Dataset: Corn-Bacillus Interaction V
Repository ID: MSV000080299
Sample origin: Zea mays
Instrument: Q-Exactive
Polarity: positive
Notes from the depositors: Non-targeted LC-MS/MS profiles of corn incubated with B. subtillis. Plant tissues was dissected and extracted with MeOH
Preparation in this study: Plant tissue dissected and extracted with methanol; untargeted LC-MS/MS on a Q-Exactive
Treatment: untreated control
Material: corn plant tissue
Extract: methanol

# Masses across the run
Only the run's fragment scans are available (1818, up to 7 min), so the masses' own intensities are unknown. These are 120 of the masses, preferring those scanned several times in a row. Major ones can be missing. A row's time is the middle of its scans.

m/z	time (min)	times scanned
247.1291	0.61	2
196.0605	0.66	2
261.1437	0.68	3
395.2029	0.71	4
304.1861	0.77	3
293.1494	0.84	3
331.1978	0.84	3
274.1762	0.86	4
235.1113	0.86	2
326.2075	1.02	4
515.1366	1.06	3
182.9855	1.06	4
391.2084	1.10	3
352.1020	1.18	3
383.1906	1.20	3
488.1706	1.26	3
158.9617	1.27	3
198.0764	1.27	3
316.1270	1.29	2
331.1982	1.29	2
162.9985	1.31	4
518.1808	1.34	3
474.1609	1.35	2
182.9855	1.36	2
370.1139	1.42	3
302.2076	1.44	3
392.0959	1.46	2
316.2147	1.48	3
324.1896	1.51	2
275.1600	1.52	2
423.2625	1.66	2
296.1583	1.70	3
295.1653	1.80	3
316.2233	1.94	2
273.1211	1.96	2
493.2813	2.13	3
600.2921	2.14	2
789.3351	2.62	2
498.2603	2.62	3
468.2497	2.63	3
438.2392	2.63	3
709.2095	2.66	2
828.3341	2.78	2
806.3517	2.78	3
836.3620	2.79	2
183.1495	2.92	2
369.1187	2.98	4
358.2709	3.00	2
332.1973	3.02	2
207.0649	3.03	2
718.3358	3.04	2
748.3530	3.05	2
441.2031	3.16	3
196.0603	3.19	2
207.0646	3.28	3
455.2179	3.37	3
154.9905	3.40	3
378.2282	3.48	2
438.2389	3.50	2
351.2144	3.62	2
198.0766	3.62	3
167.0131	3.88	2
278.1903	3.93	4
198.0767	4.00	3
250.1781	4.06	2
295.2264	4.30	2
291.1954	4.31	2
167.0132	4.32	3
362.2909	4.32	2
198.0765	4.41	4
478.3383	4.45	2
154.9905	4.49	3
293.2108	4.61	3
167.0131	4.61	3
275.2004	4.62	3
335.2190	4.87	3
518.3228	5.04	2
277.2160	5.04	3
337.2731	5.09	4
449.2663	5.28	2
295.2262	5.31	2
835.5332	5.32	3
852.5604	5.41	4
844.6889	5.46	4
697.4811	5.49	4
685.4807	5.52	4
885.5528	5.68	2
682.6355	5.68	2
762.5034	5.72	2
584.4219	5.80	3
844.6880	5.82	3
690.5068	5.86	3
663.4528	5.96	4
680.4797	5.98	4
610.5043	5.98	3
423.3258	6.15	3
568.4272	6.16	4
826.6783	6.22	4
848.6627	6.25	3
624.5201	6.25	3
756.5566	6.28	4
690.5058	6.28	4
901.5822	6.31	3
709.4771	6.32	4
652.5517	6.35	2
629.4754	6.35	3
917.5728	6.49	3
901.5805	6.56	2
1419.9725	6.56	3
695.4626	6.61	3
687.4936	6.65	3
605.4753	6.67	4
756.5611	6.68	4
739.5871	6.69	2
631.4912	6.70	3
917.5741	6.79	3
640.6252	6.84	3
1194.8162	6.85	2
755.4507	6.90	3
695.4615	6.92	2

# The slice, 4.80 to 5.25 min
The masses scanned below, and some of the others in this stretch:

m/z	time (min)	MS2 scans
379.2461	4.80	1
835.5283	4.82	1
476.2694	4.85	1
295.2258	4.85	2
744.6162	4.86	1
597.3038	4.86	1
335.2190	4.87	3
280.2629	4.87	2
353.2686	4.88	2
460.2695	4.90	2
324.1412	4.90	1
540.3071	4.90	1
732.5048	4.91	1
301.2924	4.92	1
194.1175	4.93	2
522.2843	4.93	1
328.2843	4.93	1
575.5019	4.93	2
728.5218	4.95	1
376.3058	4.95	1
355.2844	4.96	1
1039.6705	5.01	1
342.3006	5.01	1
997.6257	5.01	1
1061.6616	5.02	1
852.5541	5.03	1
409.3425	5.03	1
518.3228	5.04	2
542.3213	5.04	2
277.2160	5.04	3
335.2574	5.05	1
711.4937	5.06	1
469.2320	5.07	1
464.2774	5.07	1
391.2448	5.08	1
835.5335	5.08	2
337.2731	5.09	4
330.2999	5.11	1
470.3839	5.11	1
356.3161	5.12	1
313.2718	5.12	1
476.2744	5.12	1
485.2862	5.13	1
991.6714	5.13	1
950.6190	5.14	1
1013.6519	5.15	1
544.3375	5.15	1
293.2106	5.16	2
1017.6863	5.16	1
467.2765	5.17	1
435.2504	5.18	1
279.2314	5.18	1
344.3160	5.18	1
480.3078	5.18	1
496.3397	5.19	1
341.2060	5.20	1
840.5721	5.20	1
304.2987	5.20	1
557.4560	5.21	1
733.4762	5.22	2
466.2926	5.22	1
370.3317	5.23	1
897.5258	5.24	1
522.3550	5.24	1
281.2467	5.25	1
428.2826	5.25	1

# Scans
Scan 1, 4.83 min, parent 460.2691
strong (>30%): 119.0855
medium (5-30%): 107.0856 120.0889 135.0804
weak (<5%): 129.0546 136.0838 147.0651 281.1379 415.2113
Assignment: Likely formula C26H34O6 ([M+NH4]+, ion C26H38NO6+). This scan alone may not settle the call. Estimated probability 0.71.

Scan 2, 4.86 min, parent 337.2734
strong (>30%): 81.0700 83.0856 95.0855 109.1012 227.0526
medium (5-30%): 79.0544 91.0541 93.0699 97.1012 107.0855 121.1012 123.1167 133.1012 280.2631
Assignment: Low-mass fragments fit 109.1012 C8H13+, 95.0855 C7H11+, 93.0699 C7H9+, 83.0856 C6H11+, 81.0700 C6H9+. No formula scored well. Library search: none.

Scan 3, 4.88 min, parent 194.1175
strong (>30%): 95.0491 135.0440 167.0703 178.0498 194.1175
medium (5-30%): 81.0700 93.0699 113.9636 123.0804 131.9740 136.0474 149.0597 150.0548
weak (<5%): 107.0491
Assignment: Losses from the precursor: C2H7N to 149.0597, C3H9N to 135.0440. Fragments: 150.0548 C8H8NO2+, 149.0597 C9H9O2+, 135.0440 C8H7O2+, 95.0491 C6H7O+, 93.0699 C7H9+, 81.0700 C6H9+. The ion is C11H16NO2+. Estimated probability 0.97.

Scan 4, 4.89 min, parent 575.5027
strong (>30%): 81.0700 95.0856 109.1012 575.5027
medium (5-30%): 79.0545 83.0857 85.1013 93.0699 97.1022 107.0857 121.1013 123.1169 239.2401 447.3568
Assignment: Low-mass fragments fit 109.1012 C8H13+, 95.0856 C7H11+, 85.1013 C6H13+, 83.0857 C6H11+, 81.0700 C6H9+. Ranked ion formulas (unconfirmed): C37H67O4+ 0.59. The first would be C37H66O4 as [M+H]+. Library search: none.

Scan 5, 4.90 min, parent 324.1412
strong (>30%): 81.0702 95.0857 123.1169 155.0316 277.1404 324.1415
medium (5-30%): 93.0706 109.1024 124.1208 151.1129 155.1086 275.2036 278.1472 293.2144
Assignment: Likely formula C14H23NO6 ([M+Na]+, ion C14H23NNaO6+). Estimated probability 0.80.

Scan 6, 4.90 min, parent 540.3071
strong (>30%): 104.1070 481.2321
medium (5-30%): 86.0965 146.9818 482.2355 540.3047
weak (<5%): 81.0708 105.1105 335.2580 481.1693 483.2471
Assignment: Losses from the precursor: C3H9N to 481.2321. Fragment formulas: 481.2321 C23H39NaO7P+, 146.9818 C2H5NaO4P+, 104.1070 C5H14NO+, 86.0965 C5H12N+. Likely formula C26H48NO7P ([M+Na]+, ion C26H48NNaO7P+). Estimated probability 0.99. Likely class: Glycerophospholipids.

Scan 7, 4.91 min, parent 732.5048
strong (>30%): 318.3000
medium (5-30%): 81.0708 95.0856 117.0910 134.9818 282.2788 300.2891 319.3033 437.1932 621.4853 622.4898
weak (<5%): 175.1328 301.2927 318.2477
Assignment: Low-mass fragments fit 95.0856 C7H11+, 81.0708 C6H9+. No formula scored well. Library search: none.

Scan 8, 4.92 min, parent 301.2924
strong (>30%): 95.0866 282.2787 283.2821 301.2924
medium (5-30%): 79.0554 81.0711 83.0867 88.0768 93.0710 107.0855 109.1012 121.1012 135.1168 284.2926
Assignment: Losses from the precursor: H2O to 283.2821. Likely formula C18H37NO2 ([M+H]+, ion C18H38NO2+). The selected precursor is its M+1 isotope peak. Estimated probability 0.89.

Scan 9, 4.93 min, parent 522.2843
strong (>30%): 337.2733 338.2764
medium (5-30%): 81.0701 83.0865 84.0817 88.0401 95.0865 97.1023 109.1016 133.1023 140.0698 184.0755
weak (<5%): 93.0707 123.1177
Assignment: Assigned ions: 337.2733 C21H37O3+, 81.0701 C6H9+. Likely the lipid LPS 18:2 (C24H44NO9P, [M+H]+). Estimated probability 0.81.

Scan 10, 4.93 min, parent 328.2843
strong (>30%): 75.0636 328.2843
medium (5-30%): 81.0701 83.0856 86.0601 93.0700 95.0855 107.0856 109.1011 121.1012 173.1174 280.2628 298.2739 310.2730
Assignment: Losses from the precursor: H2O to 310.2730, CH2O to 298.2739. The ion is C19H38NO3+. This scan alone may not settle the call. Estimated probability 0.97.

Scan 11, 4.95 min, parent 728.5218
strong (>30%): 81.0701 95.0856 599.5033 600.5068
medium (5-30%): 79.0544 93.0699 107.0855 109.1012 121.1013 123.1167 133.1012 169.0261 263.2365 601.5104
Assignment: Assigned product ions: 599.5033 C39H67O4+, 95.0856 C7H11+, 81.0701 C6H9+. Likely CCCCCC=CCC=CCCCCCCCC(=O)OCC(COP(=O)(O)OC)OC(=O)CCCCCCCC=CCC=CCCCCC or a close isomer (C40H71O8P, [M+NH4]+). Estimated probability 0.73.

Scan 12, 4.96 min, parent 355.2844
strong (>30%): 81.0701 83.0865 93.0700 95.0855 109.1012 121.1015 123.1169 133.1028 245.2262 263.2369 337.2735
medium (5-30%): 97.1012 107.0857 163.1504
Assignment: Losses from the precursor: H2O to 337.2735. Likely formula C21H38O4 ([M+H]+, ion C21H39O4+). Estimated probability 0.94.

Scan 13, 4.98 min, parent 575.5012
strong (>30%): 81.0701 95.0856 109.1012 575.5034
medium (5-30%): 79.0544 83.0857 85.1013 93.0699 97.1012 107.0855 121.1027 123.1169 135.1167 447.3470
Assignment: Low-mass fragments fit 123.1169 C9H15+, 109.1012 C8H13+, 95.0856 C7H11+, 83.0857 C6H11+, 81.0701 C6H9+. Ranked ion formulas (unconfirmed): C37H67O4+ 0.42. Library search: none.

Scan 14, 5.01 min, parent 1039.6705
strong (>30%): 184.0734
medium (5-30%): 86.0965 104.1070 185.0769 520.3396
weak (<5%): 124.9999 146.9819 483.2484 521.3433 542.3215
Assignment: Fragment formulas: 184.0734 C5H15NO4P+, 86.0965 C5H12N+. Tentative composition C52H101N2O14P2+. Estimated probability 0.84. Likely class: Glycerophospholipids.

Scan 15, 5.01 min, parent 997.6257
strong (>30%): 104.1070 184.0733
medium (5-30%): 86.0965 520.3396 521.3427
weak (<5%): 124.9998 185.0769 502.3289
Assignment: Low-mass fragments fit 104.1070 C5H14NO+, 86.0965 C5H12N+. No formula scored well. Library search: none.

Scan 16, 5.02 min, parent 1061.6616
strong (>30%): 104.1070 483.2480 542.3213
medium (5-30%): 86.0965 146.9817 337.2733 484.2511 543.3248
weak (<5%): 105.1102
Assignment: Tentatively the lipid LPC 18:2 (C26H50NO7P, [2M+Na]+). This ion alone may not settle the call. Estimated probability 0.69.

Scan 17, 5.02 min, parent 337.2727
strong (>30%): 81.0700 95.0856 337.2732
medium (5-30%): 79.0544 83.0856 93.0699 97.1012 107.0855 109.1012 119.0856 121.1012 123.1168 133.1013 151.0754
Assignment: Tentatively the lipid MG 18:2 (C21H38O4, [M+H-H2O]+). Estimated probability 0.58.

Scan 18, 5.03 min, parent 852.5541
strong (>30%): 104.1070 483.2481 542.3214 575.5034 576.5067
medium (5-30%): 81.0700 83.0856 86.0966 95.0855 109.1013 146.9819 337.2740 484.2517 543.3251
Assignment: Assigned product ions: 575.5034 C37H67O4+, 109.1013 C8H13+, 95.0855 C7H11+, 81.0700 C6H9+. Tentative composition C43H83NO13P+. Estimated probability 0.77.

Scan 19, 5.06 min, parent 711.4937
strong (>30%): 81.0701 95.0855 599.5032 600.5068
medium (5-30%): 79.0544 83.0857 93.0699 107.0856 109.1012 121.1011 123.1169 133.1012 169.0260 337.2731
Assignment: [M+H]+ of C40H71O8P; a weak lead is CCCCCC=CCC=CCCCCCCCC(=O)OCC(COP(=O)(O)OC)OC(=O)CCCCCCCC=CCC=CCCCCC or something close to it. Estimated probability 0.56. Likely class: Glycerophospholipids.

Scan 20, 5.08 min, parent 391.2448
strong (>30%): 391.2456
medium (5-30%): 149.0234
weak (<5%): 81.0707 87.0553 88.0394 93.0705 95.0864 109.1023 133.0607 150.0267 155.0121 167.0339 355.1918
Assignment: Tentative composition C21H36NaO5+. Estimated probability 0.72.

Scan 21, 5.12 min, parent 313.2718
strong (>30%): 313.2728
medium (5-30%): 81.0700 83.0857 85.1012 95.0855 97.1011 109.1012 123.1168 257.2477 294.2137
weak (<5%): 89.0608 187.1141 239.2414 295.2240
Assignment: Assigned product ions: 109.1012 C8H13+, 95.0855 C7H11+, 85.1012 C6H13+, 81.0700 C6H9+. Tentatively the lipid MG 16:0 (C19H38O4, [M+H-H2O]+). Estimated probability 0.52.

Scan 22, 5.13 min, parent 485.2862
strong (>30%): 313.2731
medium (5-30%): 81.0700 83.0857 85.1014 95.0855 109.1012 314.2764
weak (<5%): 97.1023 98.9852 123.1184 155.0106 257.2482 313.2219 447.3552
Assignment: Level 3: C22H45O9P | [M+H]+ | LPG 16:0 or isomer.

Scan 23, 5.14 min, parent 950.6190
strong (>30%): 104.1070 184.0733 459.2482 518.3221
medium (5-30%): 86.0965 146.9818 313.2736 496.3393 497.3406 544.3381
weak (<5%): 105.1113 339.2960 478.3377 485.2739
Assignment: Low-mass fragments fit 104.1070 C5H14NO+, 86.0965 C5H12N+. No formula scored well. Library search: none.

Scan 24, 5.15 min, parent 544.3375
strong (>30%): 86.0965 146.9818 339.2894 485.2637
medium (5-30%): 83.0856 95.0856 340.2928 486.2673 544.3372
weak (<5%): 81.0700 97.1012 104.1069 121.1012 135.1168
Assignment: Losses from the precursor: C3H9N to 485.2637. Likely the lipid LPC 18:1 (C26H52NO7P, [M+Na]+). Estimated probability 0.89.

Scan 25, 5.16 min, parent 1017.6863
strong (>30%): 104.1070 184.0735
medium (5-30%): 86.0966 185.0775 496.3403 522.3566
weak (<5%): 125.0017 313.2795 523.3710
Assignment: Low-mass fragments fit 104.1070 C5H14NO+, 86.0966 C5H12N+. No formula scored well. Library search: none.

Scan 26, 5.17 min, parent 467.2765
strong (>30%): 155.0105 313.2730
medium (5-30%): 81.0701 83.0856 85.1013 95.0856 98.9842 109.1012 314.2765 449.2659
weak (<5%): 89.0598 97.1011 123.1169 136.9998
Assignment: Comes out with scan 22, and the two masses fit one molecule, C22H45O9P, as [M+H]+ there and [M+H-H2O]+ here. That would make the ion C22H44O8P+.

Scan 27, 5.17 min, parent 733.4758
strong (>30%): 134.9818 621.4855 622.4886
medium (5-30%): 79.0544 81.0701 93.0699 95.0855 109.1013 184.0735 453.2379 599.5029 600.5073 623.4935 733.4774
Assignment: [M+Na]+ of C40H71O8P; a weak lead is CCCCCC=CCC=CCCCCCCCC(=O)OCC(COP(=O)(O)OC)OC(=O)CCCCCCCC=CCC=CCCCCC or something close to it. Estimated probability 0.61.

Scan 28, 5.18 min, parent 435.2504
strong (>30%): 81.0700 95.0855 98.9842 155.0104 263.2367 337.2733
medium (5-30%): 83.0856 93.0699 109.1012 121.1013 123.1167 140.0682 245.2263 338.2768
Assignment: Losses from the precursor: H3PO4 to 337.2733. Fragment formulas: 337.2733 C21H37O3+, 155.0104 C3H8O5P+, 98.9842 H4O4P+. Tentatively the lipid LPA 18:2 (C21H39O7P, [M+H]+). Estimated probability 0.57.

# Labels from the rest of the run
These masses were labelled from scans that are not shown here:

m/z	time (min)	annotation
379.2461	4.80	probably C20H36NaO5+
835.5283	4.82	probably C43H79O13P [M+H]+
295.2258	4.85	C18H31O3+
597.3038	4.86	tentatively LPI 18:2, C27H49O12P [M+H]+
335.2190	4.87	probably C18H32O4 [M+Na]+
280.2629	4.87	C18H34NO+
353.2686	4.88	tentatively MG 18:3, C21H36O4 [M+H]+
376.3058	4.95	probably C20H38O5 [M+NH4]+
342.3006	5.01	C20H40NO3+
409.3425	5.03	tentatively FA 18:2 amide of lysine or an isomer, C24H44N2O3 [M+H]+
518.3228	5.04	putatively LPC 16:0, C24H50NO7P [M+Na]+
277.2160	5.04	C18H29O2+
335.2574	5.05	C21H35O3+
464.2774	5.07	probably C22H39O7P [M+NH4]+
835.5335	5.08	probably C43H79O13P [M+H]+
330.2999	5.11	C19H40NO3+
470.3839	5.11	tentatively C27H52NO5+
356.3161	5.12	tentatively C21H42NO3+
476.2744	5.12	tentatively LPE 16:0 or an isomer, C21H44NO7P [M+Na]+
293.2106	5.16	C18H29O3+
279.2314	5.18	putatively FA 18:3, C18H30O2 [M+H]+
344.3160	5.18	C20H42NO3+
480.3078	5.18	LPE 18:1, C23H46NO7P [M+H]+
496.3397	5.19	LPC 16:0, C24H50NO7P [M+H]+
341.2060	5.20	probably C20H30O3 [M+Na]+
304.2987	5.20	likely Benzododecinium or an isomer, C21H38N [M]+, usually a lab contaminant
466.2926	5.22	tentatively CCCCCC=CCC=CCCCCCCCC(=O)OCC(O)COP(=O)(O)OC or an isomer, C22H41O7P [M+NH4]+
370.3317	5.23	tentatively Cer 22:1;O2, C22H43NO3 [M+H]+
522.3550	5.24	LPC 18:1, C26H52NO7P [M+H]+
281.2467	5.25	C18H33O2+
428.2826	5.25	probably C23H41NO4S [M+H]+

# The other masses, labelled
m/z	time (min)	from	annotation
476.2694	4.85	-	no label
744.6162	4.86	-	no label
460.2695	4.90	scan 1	probably C26H34O6 [M+NH4]+
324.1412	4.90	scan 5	probably C14H23NO6 [M+Na]+
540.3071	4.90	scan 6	probably C26H48NO7P [M+Na]+
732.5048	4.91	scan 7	no label
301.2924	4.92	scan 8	perhaps an isotope peak of C18H38NO2+
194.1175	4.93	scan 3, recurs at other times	C11H16NO2+ (perhaps background, or a peak's tail)
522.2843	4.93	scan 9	likely LPS 18:2, C24H44NO9P [M+H]+
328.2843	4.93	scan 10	probably C19H38NO3+
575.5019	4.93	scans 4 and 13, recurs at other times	no label (perhaps background, or a peak's tail)
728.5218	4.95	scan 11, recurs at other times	likely CCCCCC=CCC=CCCCCCCCC(=O)OCC(COP(=O)(O)OC)OC(=O)CCCCCCCC=CCC=CCCCCC or an isomer, C40H71O8P [M+NH4]+ (perhaps background, or a peak's tail)
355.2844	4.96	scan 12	probably C21H38O4 [M+H]+
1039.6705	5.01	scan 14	tentatively C52H101N2O14P2+
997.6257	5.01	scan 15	no label
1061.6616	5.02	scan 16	tentatively LPC 18:2, C26H50NO7P [2M+Na]+
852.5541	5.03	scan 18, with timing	probably [M+NH4]+ of the molecule that gives 835.5335 (C43H79O13P)
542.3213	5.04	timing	probably [M+Na]+ of the molecule that gives 1061.6616 (tentatively LPC 18:2)
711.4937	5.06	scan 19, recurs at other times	tentatively CCCCCC=CCC=CCCCCCCCC(=O)OCC(COP(=O)(O)OC)OC(=O)CCCCCCCC=CCC=CCCCCC or an isomer, C40H71O8P [M+H]+ (perhaps background, or a peak's tail)
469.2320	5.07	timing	probably [M+Na]+ of the molecule that gives 464.2774 (C22H39O7P)
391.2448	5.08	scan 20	tentatively C21H36NaO5+
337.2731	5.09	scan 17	tentatively MG 18:2, C21H38O4 [M+H-H2O]+
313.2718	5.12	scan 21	tentatively MG 16:0, C19H38O4 [M+H-H2O]+
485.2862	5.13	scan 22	tentatively LPG 16:0 or an isomer, C22H45O9P [M+H]+
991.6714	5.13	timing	probably [2M+H]+ of the molecule that gives 496.3397 (LPC 16:0)
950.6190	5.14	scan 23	no label
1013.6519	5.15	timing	probably [2M+Na]+ of the molecule that gives 496.3397 (LPC 16:0)
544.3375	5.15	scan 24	likely LPC 18:1, C26H52NO7P [M+Na]+
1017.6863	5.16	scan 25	no label
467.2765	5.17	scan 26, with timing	probably [M+H-H2O]+ of the molecule that gives 485.2862 (tentatively LPG 16:0 or an isomer)
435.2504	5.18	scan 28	tentatively LPA 18:2, C21H39O7P [M+H]+
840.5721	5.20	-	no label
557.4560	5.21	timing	probably [2M+H]+ of the molecule that gives 279.2314 (putatively FA 18:3)
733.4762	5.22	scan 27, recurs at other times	tentatively CCCCCC=CCC=CCCCCCCCC(=O)OCC(COP(=O)(O)OC)OC(=O)CCCCCCCC=CCC=CCCCCC or an isomer, C40H71O8P [M+Na]+ (perhaps background, or a peak's tail)
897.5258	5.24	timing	probably [2M+H]+ of the molecule that gives 466.2926 (tentatively CCCCCC=CCC=CCCCCCCCC(=O)OCC(O)COP(=O)(O)OC or an isomer)

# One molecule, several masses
- At 5.02 min, 2 masses probably come from one molecule, tentatively LPC 18:2 (C26H50NO7P): 1061.6616 [2M+Na]+ and 542.3213 [M+Na]+.
- At 5.07 min, 2 masses probably come from one molecule, C22H39O7P: 464.2774 [M+NH4]+ and 469.2320 [M+Na]+.
- At 5.08 min, 2 masses probably come from one molecule, C43H79O13P: 835.5335 [M+H]+ and 852.5541 [M+NH4]+.
- At 5.13 min, 2 masses probably come from one molecule, tentatively LPG 16:0 or an isomer (C22H45O9P): 485.2862 [M+H]+ and 467.2765 [M+H-H2O]+.
- At 5.18 min, 2 masses probably come from one molecule, putatively FA 18:3 (C18H30O2): 279.2314 [M+H]+ and 557.4560 [2M+H]+.
- At 5.19 min, 3 masses probably come from one molecule, LPC 16:0 (C24H50NO7P): 496.3397 [M+H]+, 991.6714 [2M+H]+ and 1013.6519 [2M+Na]+.
- At 5.22 min, 2 masses probably come from one molecule, tentatively CCCCCC=CCC=CCCCCCCCC(=O)OCC(O)COP(=O)(O)OC or an isomer (C22H41O7P): 466.2926 [M+NH4]+ and 897.5258 [2M+H]+.